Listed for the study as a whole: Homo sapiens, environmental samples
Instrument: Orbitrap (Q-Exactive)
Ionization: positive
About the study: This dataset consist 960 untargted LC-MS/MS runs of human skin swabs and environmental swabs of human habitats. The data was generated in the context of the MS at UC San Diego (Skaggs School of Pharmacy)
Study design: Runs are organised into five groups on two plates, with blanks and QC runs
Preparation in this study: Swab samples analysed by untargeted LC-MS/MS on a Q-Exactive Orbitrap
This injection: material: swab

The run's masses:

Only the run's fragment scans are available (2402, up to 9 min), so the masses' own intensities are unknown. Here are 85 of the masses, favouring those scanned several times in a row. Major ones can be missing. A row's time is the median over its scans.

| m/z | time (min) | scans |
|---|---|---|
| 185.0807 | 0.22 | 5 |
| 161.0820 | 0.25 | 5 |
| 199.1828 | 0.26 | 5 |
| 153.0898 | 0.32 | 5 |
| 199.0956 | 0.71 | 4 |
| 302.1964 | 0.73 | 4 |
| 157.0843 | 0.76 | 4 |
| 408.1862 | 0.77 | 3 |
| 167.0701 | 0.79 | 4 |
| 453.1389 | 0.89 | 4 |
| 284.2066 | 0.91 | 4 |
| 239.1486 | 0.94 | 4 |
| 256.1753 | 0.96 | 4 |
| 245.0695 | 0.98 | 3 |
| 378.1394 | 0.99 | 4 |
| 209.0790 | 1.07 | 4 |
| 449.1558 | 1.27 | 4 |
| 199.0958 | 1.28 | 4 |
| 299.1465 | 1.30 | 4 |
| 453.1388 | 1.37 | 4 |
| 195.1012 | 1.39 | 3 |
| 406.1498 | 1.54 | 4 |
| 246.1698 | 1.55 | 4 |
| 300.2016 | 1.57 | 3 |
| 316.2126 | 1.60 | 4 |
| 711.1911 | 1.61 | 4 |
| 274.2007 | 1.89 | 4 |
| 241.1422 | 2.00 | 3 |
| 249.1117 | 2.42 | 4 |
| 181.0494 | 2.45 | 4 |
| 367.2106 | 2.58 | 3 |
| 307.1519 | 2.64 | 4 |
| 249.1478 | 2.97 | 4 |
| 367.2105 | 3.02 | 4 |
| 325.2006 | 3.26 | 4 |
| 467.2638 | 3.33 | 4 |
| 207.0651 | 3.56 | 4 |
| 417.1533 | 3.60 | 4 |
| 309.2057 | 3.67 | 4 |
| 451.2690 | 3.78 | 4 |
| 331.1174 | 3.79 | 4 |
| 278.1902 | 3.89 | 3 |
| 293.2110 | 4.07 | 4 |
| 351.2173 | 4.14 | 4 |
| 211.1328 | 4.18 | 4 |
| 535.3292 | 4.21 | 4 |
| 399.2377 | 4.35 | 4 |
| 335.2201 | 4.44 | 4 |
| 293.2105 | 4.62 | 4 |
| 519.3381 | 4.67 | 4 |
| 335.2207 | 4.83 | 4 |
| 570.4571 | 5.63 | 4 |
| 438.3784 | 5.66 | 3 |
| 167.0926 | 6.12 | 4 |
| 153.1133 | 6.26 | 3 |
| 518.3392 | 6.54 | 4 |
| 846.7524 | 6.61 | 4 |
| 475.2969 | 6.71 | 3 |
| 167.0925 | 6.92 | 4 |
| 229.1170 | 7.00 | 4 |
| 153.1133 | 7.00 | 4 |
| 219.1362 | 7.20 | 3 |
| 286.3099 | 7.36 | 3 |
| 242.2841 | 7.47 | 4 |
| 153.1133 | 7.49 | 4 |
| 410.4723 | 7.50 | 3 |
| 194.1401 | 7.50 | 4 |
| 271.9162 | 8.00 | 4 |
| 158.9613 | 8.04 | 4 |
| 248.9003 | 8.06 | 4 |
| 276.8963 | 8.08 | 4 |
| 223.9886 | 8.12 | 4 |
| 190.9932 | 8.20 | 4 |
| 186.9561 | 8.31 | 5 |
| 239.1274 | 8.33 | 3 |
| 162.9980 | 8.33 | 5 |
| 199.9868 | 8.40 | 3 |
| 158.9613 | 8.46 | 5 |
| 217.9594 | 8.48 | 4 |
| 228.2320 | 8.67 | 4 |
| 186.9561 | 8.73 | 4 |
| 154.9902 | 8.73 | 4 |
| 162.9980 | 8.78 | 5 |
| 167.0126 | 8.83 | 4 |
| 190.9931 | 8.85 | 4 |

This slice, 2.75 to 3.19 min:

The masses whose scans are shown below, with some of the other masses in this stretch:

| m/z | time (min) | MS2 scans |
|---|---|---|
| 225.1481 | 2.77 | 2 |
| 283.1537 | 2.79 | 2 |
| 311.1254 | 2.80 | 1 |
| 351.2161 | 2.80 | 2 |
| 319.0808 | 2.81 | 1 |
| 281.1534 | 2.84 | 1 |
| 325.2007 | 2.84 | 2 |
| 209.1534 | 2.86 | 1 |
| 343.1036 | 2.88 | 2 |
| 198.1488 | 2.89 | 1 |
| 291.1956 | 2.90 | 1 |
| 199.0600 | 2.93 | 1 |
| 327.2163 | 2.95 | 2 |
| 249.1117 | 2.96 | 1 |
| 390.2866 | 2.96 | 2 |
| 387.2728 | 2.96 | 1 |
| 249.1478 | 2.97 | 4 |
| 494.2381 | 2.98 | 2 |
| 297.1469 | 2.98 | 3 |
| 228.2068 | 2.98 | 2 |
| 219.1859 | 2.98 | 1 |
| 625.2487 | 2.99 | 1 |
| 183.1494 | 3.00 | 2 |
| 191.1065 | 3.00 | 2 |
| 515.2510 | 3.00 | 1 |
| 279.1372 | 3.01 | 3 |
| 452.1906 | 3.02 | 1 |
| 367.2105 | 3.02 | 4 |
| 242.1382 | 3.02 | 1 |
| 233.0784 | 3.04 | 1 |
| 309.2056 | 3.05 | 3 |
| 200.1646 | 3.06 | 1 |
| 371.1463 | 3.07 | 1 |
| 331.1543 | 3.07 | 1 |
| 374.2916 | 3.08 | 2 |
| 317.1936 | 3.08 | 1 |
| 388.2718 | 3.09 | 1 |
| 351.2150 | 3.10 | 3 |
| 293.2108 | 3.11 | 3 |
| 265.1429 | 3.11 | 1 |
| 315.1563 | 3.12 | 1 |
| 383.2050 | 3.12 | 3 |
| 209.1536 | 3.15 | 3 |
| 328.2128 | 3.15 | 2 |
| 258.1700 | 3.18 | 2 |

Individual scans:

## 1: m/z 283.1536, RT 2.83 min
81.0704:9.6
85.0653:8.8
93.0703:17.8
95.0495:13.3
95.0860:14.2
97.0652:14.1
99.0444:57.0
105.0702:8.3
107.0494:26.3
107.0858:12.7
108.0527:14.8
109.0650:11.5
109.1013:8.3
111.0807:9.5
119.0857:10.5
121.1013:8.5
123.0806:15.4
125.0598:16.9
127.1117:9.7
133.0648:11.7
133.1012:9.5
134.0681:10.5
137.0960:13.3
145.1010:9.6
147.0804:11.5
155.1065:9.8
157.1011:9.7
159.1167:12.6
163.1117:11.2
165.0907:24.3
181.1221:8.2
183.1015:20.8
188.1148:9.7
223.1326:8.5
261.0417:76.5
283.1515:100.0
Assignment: Precursor loses C2H4O2 to 223.1326, C6H10O4 to 137.0960. Low-mass fragments fit 163.1117 C11H15O+, 159.1167 C12H15+, 155.1065 C9H15O2+, 145.1010 C11H13+, 137.0960 C9H13O+, 127.1117 C8H15O+, 125.0598 C7H9O2+, 119.0857 C9H11+, 111.0807 C7H11O+, 109.1013 C8H13+, 109.0650 C7H9O+, 107.0858 C8H11+, 107.0494 C7H7O+, 105.0702 C8H9+, 99.0444 C5H7O2+, 97.0652 C6H9O+, 95.0860 C7H11+, 95.0495 C6H7O+, 93.0703 C7H9+, 85.0653 C5H9O+.

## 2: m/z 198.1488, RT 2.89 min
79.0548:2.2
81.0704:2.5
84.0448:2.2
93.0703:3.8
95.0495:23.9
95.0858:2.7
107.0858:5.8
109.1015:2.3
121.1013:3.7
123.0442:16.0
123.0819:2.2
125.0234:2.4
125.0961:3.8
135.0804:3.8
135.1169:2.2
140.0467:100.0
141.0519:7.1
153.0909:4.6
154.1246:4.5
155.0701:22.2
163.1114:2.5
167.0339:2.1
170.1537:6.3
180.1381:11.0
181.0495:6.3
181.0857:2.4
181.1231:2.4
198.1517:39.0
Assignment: Composition C11H20NO2+; not identified further. Some main peaks are unassigned, so the spectrum may be mixed.

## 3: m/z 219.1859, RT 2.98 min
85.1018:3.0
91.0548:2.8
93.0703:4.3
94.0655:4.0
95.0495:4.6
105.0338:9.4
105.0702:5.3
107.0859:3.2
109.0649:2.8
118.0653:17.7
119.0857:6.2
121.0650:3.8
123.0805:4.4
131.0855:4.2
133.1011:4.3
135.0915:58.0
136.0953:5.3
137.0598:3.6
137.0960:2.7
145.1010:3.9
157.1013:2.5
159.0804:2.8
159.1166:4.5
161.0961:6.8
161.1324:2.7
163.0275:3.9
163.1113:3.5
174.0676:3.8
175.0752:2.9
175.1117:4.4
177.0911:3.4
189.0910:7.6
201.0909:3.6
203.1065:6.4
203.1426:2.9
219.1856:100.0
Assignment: Tentative composition C14H23N2+. This spectrum alone may not be enough to confirm it.
Fragment ions:
85.1018 = C6H13+
91.0548 = C7H7+
93.0703 = C7H9+
94.0655 = C6H8N+
105.0702 = C8H9+
107.0859 = C8H11+
118.0653 = C8H8N+
119.0857 = C9H11+
131.0855 = C10H11+ (C4H12N2 lost)
145.1010 = C11H13+ (C3H10N2 lost)
159.1166 = C12H15+ (C2H8N2 lost)
161.1324 = C12H17+ (C2H6N2 lost)
219.1856 = precursor

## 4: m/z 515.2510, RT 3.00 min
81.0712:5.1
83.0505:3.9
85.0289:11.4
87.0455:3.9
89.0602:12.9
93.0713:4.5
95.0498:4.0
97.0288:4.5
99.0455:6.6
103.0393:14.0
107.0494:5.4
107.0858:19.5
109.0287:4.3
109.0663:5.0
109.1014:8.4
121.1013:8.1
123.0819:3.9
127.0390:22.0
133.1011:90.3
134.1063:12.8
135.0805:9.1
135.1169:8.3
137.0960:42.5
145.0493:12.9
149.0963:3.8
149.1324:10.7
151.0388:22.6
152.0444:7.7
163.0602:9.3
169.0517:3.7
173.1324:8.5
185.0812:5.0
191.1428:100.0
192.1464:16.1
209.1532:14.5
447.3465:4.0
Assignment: Low-mass fragments fit 173.1324 C13H17+, 163.0602 C6H11O5+, 149.1324 C11H17+, 145.0493 C6H9O4+, 137.0960 C9H13O+, 135.1169 C10H15+, 127.0390 C6H7O3+, 109.1014 C8H13+, 107.0858 C8H11+, 107.0494 C7H7O+, 103.0393 C4H7O3+, 89.0602 C4H9O2+, 85.0289 C4H5O2+. Tentative formulas, best first: C29H36N2NaO5+ 0.11; C29H34F3N2O3+ 0.09.

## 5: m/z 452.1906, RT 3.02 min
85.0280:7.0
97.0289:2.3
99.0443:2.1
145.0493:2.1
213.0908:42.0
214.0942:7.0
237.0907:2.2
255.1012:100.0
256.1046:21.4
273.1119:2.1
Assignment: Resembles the [M+NH4]+ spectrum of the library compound (COc1c(CCC(=O)O)cccc1OC1OC(CO)C(O)C(O)C1O, m/z 376.1602); the precursor differs by +C6H4. So [M+NH4]+ of C22H26O9. The scaffold is a hypothesis.
Fragment ions:
85.0280 = C4H5O2+
97.0289 = C5H5O2+
145.0493 = C6H9O4+
213.0908 = C14H13O2+
255.1012 = C16H15O3+
273.1119 = C16H17O4+

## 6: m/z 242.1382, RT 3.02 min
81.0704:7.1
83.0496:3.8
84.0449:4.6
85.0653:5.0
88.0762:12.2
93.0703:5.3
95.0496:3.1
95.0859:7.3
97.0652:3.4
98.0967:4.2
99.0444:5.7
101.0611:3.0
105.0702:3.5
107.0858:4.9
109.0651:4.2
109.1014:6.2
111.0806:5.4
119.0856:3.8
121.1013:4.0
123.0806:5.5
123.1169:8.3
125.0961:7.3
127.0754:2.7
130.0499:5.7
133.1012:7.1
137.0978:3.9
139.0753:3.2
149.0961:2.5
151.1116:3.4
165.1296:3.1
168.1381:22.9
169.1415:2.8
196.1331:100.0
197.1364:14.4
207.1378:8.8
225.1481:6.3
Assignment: Likely formula C12H19NO4 ([M+H]+, ion C12H20NO4+).
Possible structures for C12H19NO4 [M+H]+ (probability):
CCC(C)(C)C(=O)C(=O)N1CCCC1C(=O)O 7%
CCCCCCC(=O)N1C(=O)CCC1C(=O)O (in silico) 4%
not listed 89%
Fragment ions:
81.0704 = C6H9+
84.0449 = C4H6NO+
85.0653 = C5H9O+
88.0762 = C4H10NO+
93.0703 = C7H9+
95.0859 = C7H11+
98.0967 = C6H12N+
99.0444 = C5H7O2+
107.0858 = C8H11+
109.0651 = C7H9O+
109.1014 = C8H13+
111.0806 = C7H11O+
123.1169 = C9H15+
130.0499 = C5H8NO3+
168.1381 = C10H18NO+ (C2H2O3 lost)
196.1331 = C11H18NO2+ (CH2O2 lost)

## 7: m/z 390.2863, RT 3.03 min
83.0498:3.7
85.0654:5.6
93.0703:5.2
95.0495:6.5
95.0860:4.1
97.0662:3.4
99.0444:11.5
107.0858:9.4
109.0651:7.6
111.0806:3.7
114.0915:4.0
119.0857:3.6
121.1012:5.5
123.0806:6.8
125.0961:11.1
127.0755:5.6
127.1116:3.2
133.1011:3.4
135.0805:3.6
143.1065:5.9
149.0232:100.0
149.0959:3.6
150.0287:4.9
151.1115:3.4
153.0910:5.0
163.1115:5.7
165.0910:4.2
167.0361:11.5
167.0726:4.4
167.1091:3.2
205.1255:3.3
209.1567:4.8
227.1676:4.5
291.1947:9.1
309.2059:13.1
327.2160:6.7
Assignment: Low-mass fragments fit 163.1115 C11H15O+, 143.1065 C8H15O2+, 127.0755 C7H11O2+, 109.0651 C7H9O+, 107.0858 C8H11+, 99.0444 C5H7O2+, 95.0495 C6H7O+, 93.0703 C7H9+.

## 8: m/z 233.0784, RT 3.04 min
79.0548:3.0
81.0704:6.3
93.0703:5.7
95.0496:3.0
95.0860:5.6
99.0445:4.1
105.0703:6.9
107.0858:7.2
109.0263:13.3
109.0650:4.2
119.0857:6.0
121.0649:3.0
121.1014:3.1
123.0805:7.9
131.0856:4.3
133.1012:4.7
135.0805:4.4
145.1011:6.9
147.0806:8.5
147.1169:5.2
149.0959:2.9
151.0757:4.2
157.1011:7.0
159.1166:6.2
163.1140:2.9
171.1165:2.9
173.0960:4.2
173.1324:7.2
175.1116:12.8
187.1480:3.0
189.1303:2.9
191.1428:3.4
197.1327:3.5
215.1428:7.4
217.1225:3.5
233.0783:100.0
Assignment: Tentative composition C11H14NaO4+. This scan alone may not settle the call.
Fragment ions:
79.0548 = C6H7+
81.0704 = C6H9+
93.0703 = C7H9+
95.0496 = C6H7O+
95.0860 = C7H11+
99.0445 = C5H7O2+
105.0703 = C8H9+
107.0858 = C8H11+
109.0263 = C4H6NaO2+
109.0650 = C7H9O+
119.0857 = C9H11+
121.0649 = C8H9O+
131.0856 = C10H11+
147.0806 = C10H11O+ (CH3NaO3 lost)
151.0757 = C9H11O2+ (C2H3NaO2 lost)
233.0783 = precursor

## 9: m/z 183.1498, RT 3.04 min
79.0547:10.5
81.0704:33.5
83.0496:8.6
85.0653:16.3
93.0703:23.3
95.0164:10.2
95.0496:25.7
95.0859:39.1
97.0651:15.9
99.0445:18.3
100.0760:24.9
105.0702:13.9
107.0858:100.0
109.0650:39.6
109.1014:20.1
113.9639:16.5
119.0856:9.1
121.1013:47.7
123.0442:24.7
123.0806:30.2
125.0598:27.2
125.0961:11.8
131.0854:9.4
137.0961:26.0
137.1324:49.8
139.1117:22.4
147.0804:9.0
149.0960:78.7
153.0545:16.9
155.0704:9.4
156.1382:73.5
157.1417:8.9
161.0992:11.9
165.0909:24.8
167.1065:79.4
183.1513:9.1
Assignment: Tentative composition C10H19N2O+. This scan alone may not settle the call.
Fragment ions:
79.0547 = C6H7+
81.0704 = C6H9+
83.0496 = C5H7O+
85.0653 = C5H9O+ (C5H10N2 lost)
93.0703 = C7H9+ (C3H10N2O lost)
95.0496 = C6H7O+ (C4H12N2 lost)
95.0859 = C7H11+ (C3H8N2O lost)
97.0651 = C6H9O+ (C4H10N2 lost)
100.0760 = C5H10NO+ (C5H9N lost)
105.0702 = C8H9+
107.0858 = C8H11+ (C2H8N2O lost)
109.0650 = C7H9O+ (C3H10N2 lost)
109.1014 = C8H13+ (C2H6N2O lost)
119.0856 = C9H11+
137.0961 = C9H13O+ (CH6N2 lost)
139.1117 = C9H15O+ (CH4N2 lost)
156.1382 = C9H18NO+ (HCN lost)
183.1513 = precursor

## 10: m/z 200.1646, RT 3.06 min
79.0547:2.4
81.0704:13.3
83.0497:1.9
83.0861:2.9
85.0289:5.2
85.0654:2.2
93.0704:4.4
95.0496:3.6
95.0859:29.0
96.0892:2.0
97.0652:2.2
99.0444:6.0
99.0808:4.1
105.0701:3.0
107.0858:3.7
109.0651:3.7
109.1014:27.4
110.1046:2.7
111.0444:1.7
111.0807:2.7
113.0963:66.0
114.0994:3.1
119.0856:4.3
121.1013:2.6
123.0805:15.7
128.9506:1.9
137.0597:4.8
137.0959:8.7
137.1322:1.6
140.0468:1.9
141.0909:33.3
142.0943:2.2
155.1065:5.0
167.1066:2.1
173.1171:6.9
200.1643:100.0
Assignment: Composition C11H22NO2+; not identified further.
Fragment ions:
81.0704 = C6H9+
83.0861 = C6H11+
85.0289 = C4H5O2+
93.0704 = C7H9+
95.0496 = C6H7O+
95.0859 = C7H11+
99.0444 = C5H7O2+
99.0808 = C6H11O+
105.0701 = C8H9+
107.0858 = C8H11+
109.0651 = C7H9O+
109.1014 = C8H13+ (C3H9NO2 lost)
111.0807 = C7H11O+ (C4H11NO lost)
113.0963 = C7H13O+ (C4H9NO lost)
119.0856 = C9H11+
137.0959 = C9H13O+
141.0909 = C8H13O2+ (C3H9N lost)
155.1065 = C9H15O2+ (C2H7N lost)
200.1643 = precursor

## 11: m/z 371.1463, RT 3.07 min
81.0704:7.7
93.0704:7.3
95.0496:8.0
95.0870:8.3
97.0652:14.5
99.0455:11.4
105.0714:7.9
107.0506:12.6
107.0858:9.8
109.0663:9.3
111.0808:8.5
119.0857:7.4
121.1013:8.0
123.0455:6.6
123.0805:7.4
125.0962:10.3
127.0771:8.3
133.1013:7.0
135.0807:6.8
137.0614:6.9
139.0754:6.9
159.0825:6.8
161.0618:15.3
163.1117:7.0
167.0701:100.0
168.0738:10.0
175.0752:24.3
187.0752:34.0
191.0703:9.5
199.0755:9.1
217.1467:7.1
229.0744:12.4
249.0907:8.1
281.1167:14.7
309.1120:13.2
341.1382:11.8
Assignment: Probably not a sample metabolite as such: calcium adduct ion, CaC13H28N2O6Na+.

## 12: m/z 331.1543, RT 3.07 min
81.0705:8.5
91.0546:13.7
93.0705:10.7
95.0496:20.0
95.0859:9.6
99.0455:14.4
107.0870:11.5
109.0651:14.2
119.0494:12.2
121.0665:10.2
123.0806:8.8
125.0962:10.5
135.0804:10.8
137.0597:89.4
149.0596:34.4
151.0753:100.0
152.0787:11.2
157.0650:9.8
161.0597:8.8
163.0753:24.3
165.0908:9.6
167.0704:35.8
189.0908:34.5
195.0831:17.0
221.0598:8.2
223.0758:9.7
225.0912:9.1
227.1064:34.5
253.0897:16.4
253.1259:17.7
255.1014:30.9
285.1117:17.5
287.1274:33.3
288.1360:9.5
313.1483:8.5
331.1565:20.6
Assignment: Likely formula C19H22O5 ([M+H]+, ion C19H23O5+).
Fragment ions:
81.0705 = C6H9+
91.0546 = C7H7+
93.0705 = C7H9+
95.0496 = C6H7O+
95.0859 = C7H11+
109.0651 = C7H9O+
119.0494 = C8H7O+
137.0597 = C8H9O2+
149.0596 = C9H9O2+
151.0753 = C9H11O2+
157.0650 = C11H9O+
161.0597 = C10H9O2+
163.0753 = C10H11O2+
165.0908 = C10H13O2+
167.0704 = C9H11O3+
189.0908 = C12H13O2+
225.0912 = C15H13O2+
227.1064 = C15H15O2+
255.1014 = C16H15O3+ (C3H8O2 lost)
285.1117 = C17H17O4+ (C2H6O lost)
287.1274 = C17H19O4+ (C2H4O lost)
331.1565 = precursor

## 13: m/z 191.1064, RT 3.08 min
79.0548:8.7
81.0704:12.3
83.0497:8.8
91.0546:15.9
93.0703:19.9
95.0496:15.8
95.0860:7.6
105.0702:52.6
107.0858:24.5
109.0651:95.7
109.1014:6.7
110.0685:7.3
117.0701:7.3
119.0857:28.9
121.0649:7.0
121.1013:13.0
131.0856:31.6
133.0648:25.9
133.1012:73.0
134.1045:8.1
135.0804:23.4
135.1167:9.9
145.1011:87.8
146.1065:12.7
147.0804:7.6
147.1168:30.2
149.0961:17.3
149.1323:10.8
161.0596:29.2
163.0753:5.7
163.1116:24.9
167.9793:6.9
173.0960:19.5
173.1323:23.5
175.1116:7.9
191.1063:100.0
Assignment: Composition C12H15O2+; not identified further.
Fragment ions:
79.0548 = C6H7+
81.0704 = C6H9+
83.0497 = C5H7O+
91.0546 = C7H7+
93.0703 = C7H9+ (C5H6O2 lost)
95.0496 = C6H7O+ (C6H8O lost)
95.0860 = C7H11+ (C5H4O2 lost)
105.0702 = C8H9+ (C4H6O2 lost)
107.0858 = C8H11+ (C4H4O2 lost)
109.0651 = C7H9O+ (C5H6O lost)
109.1014 = C8H13+ (C4H2O2 lost)
117.0701 = C9H9+ (C3H6O2 lost)
119.0857 = C9H11+ (C3H4O2 lost)
121.0649 = C8H9O+ (C4H6O lost)
131.0856 = C10H11+ (C2H4O2 lost)
133.0648 = C9H9O+ (C3H6O lost)
135.1167 = C10H15+ (C2O2 lost)
145.1011 = C11H13+ (CH2O2 lost)
147.0804 = C10H11O+ (C2H4O lost)
147.1168 = C11H15+ (CO2 lost)
161.0596 = C10H9O2+ (C2H6 lost)
163.0753 = C10H11O2+ (C2H4 lost)
163.1116 = C11H15O+ (CO lost)
173.0960 = C12H13O+ (H2O lost)
191.1063 = precursor

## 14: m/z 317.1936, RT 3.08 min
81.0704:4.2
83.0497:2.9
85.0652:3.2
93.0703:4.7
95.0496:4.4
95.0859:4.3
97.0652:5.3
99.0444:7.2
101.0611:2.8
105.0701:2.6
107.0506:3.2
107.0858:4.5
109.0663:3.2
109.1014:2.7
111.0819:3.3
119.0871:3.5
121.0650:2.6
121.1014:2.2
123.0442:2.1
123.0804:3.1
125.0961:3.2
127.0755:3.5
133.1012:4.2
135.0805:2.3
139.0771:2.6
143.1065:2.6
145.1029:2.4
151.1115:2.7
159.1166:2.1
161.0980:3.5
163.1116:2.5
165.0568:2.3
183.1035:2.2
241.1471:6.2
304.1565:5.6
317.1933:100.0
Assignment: Likely formula C14H30O6 ([M+Na]+, ion C14H30NaO6+). Another ion of the same compound would help confirm this.
Fragment ions:
81.0704 = C6H9+
83.0497 = C5H7O+
85.0652 = C5H9O+
93.0703 = C7H9+
95.0496 = C6H7O+
95.0859 = C7H11+
97.0652 = C6H9O+
99.0444 = C5H7O2+
105.0701 = C8H9+
107.0858 = C8H11+
109.1014 = C8H13+
121.0650 = C8H9O+
123.0442 = C7H7O2+
127.0755 = C7H11O2+
143.1065 = C8H15O2+
151.1115 = C10H15O+
159.1166 = C12H15+
163.1116 = C11H15O+
317.1933 = precursor

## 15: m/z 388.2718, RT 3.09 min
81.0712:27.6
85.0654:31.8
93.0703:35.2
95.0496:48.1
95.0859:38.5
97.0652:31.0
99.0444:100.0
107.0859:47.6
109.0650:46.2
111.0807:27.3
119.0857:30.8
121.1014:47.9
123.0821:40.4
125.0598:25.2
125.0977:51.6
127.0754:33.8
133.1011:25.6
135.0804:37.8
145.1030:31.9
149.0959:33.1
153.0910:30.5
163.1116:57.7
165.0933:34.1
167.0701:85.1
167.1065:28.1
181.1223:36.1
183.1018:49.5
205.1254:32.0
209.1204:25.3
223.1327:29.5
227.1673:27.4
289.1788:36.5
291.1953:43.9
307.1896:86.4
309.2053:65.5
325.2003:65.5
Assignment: Low-mass fragments fit 163.1116 C11H15O+, 153.0910 C9H13O2+, 127.0754 C7H11O2+, 125.0598 C7H9O2+, 119.0857 C9H11+, 111.0807 C7H11O+, 109.0650 C7H9O+, 107.0859 C8H11+, 99.0444 C5H7O2+, 97.0652 C6H9O+, 95.0859 C7H11+, 95.0496 C6H7O+, 93.0703 C7H9+.

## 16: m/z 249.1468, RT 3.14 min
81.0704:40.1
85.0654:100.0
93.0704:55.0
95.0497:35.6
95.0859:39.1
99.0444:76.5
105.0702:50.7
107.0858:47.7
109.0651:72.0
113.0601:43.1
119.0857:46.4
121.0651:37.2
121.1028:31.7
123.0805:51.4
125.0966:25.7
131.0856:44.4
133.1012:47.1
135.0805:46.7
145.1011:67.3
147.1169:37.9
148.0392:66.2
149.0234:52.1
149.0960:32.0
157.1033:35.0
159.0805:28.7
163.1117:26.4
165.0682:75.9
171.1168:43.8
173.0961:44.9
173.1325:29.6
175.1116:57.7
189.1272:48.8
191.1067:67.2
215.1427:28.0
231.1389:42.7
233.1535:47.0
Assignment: Low-mass fragments fit 173.1325 C13H17+, 171.1168 C13H15+, 163.1117 C11H15O+, 147.1169 C11H15+, 145.1011 C11H13+, 131.0856 C10H11+, 121.0651 C8H9O+, 119.0857 C9H11+, 113.0601 C6H9O2+, 109.0651 C7H9O+, 107.0858 C8H11+, 99.0444 C5H7O2+, 95.0859 C7H11+, 95.0497 C6H7O+, 93.0704 C7H9+.

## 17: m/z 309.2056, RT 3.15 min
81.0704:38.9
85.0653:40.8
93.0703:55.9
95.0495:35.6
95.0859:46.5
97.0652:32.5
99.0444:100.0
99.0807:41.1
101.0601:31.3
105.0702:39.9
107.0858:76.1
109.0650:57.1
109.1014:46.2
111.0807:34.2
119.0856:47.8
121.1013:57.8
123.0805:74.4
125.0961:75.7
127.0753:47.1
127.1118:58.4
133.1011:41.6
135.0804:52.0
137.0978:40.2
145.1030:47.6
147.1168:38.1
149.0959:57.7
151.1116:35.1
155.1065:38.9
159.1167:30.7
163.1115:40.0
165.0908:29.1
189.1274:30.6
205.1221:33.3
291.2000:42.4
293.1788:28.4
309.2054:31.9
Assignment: Composition C18H29O4+; not identified further.
Fragment ions:
81.0704 = C6H9+
85.0653 = C5H9O+
93.0703 = C7H9+
95.0495 = C6H7O+
95.0859 = C7H11+
97.0652 = C6H9O+
99.0444 = C5H7O2+
99.0807 = C6H11O+
101.0601 = C5H9O2+
105.0702 = C8H9+
107.0858 = C8H11+
109.0650 = C7H9O+
109.1014 = C8H13+
111.0807 = C7H11O+
119.0856 = C9H11+
127.0753 = C7H11O2+
127.1118 = C8H15O+
147.1168 = C11H15+
151.1116 = C10H15O+
155.1065 = C9H15O2+
159.1167 = C12H15+
163.1115 = C11H15O+
165.0908 = C10H13O2+
189.1274 = C13H17O+
205.1221 = C13H17O2+
309.2054 = precursor

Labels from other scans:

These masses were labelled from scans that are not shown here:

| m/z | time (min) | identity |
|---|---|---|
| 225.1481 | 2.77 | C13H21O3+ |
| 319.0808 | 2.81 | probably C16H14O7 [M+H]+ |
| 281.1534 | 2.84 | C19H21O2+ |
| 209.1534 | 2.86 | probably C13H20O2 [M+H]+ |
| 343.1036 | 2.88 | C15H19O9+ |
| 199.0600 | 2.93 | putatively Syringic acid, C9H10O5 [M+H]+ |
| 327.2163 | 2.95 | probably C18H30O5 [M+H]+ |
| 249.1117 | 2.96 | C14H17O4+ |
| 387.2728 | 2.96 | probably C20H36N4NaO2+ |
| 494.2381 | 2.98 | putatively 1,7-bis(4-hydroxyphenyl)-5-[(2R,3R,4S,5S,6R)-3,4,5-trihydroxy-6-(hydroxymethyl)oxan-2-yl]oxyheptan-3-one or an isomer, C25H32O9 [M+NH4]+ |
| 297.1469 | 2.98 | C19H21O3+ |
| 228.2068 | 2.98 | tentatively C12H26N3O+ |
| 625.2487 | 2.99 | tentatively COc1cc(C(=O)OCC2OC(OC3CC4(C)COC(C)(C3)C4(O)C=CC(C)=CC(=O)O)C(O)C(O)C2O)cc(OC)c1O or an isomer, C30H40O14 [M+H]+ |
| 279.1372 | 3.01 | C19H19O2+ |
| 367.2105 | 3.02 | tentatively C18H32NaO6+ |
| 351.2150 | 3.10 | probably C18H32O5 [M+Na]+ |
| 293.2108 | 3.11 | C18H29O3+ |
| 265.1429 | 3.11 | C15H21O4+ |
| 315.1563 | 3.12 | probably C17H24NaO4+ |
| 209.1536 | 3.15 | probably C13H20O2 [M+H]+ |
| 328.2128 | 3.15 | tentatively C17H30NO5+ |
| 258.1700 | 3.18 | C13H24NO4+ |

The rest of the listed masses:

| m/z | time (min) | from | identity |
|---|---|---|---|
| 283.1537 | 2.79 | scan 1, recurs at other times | no label (perhaps background, or a peak's tail) |
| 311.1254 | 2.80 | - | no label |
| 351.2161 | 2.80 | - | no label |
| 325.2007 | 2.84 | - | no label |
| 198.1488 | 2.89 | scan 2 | probably C11H20NO2+ (the spectrum may be mixed) |
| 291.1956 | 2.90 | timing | probably [M+H-2H2O]+ of the molecule that gives 327.2163 (C18H30O5) |
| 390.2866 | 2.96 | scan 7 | no label |
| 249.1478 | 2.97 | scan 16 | no label |
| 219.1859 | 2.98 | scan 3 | tentatively C14H23N2+ |
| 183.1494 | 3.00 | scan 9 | tentatively C10H19N2O+ |
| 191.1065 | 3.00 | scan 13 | C12H15O2+ |
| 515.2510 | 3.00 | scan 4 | no label |
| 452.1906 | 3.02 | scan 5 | probably C22H26O9 [M+NH4]+ |
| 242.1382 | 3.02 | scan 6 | probably C12H19NO4 [M+H]+ |
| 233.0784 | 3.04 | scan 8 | tentatively C11H14NaO4+ |
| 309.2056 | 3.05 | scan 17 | C18H29O4+ |
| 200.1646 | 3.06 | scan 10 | C11H22NO2+ |
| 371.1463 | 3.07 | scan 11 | probably a calcium adduct ion |
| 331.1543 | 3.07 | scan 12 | probably C19H22O5 [M+H]+ |
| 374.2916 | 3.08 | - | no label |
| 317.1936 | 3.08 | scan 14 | probably C14H30O6 [M+Na]+ |
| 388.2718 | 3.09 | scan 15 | no label |
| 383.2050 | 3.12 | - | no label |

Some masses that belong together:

- At 2.95 min, 2 masses probably come from one molecule, C18H30O5: 327.2163 [M+H]+ and 291.1956 [M+H-2H2O]+.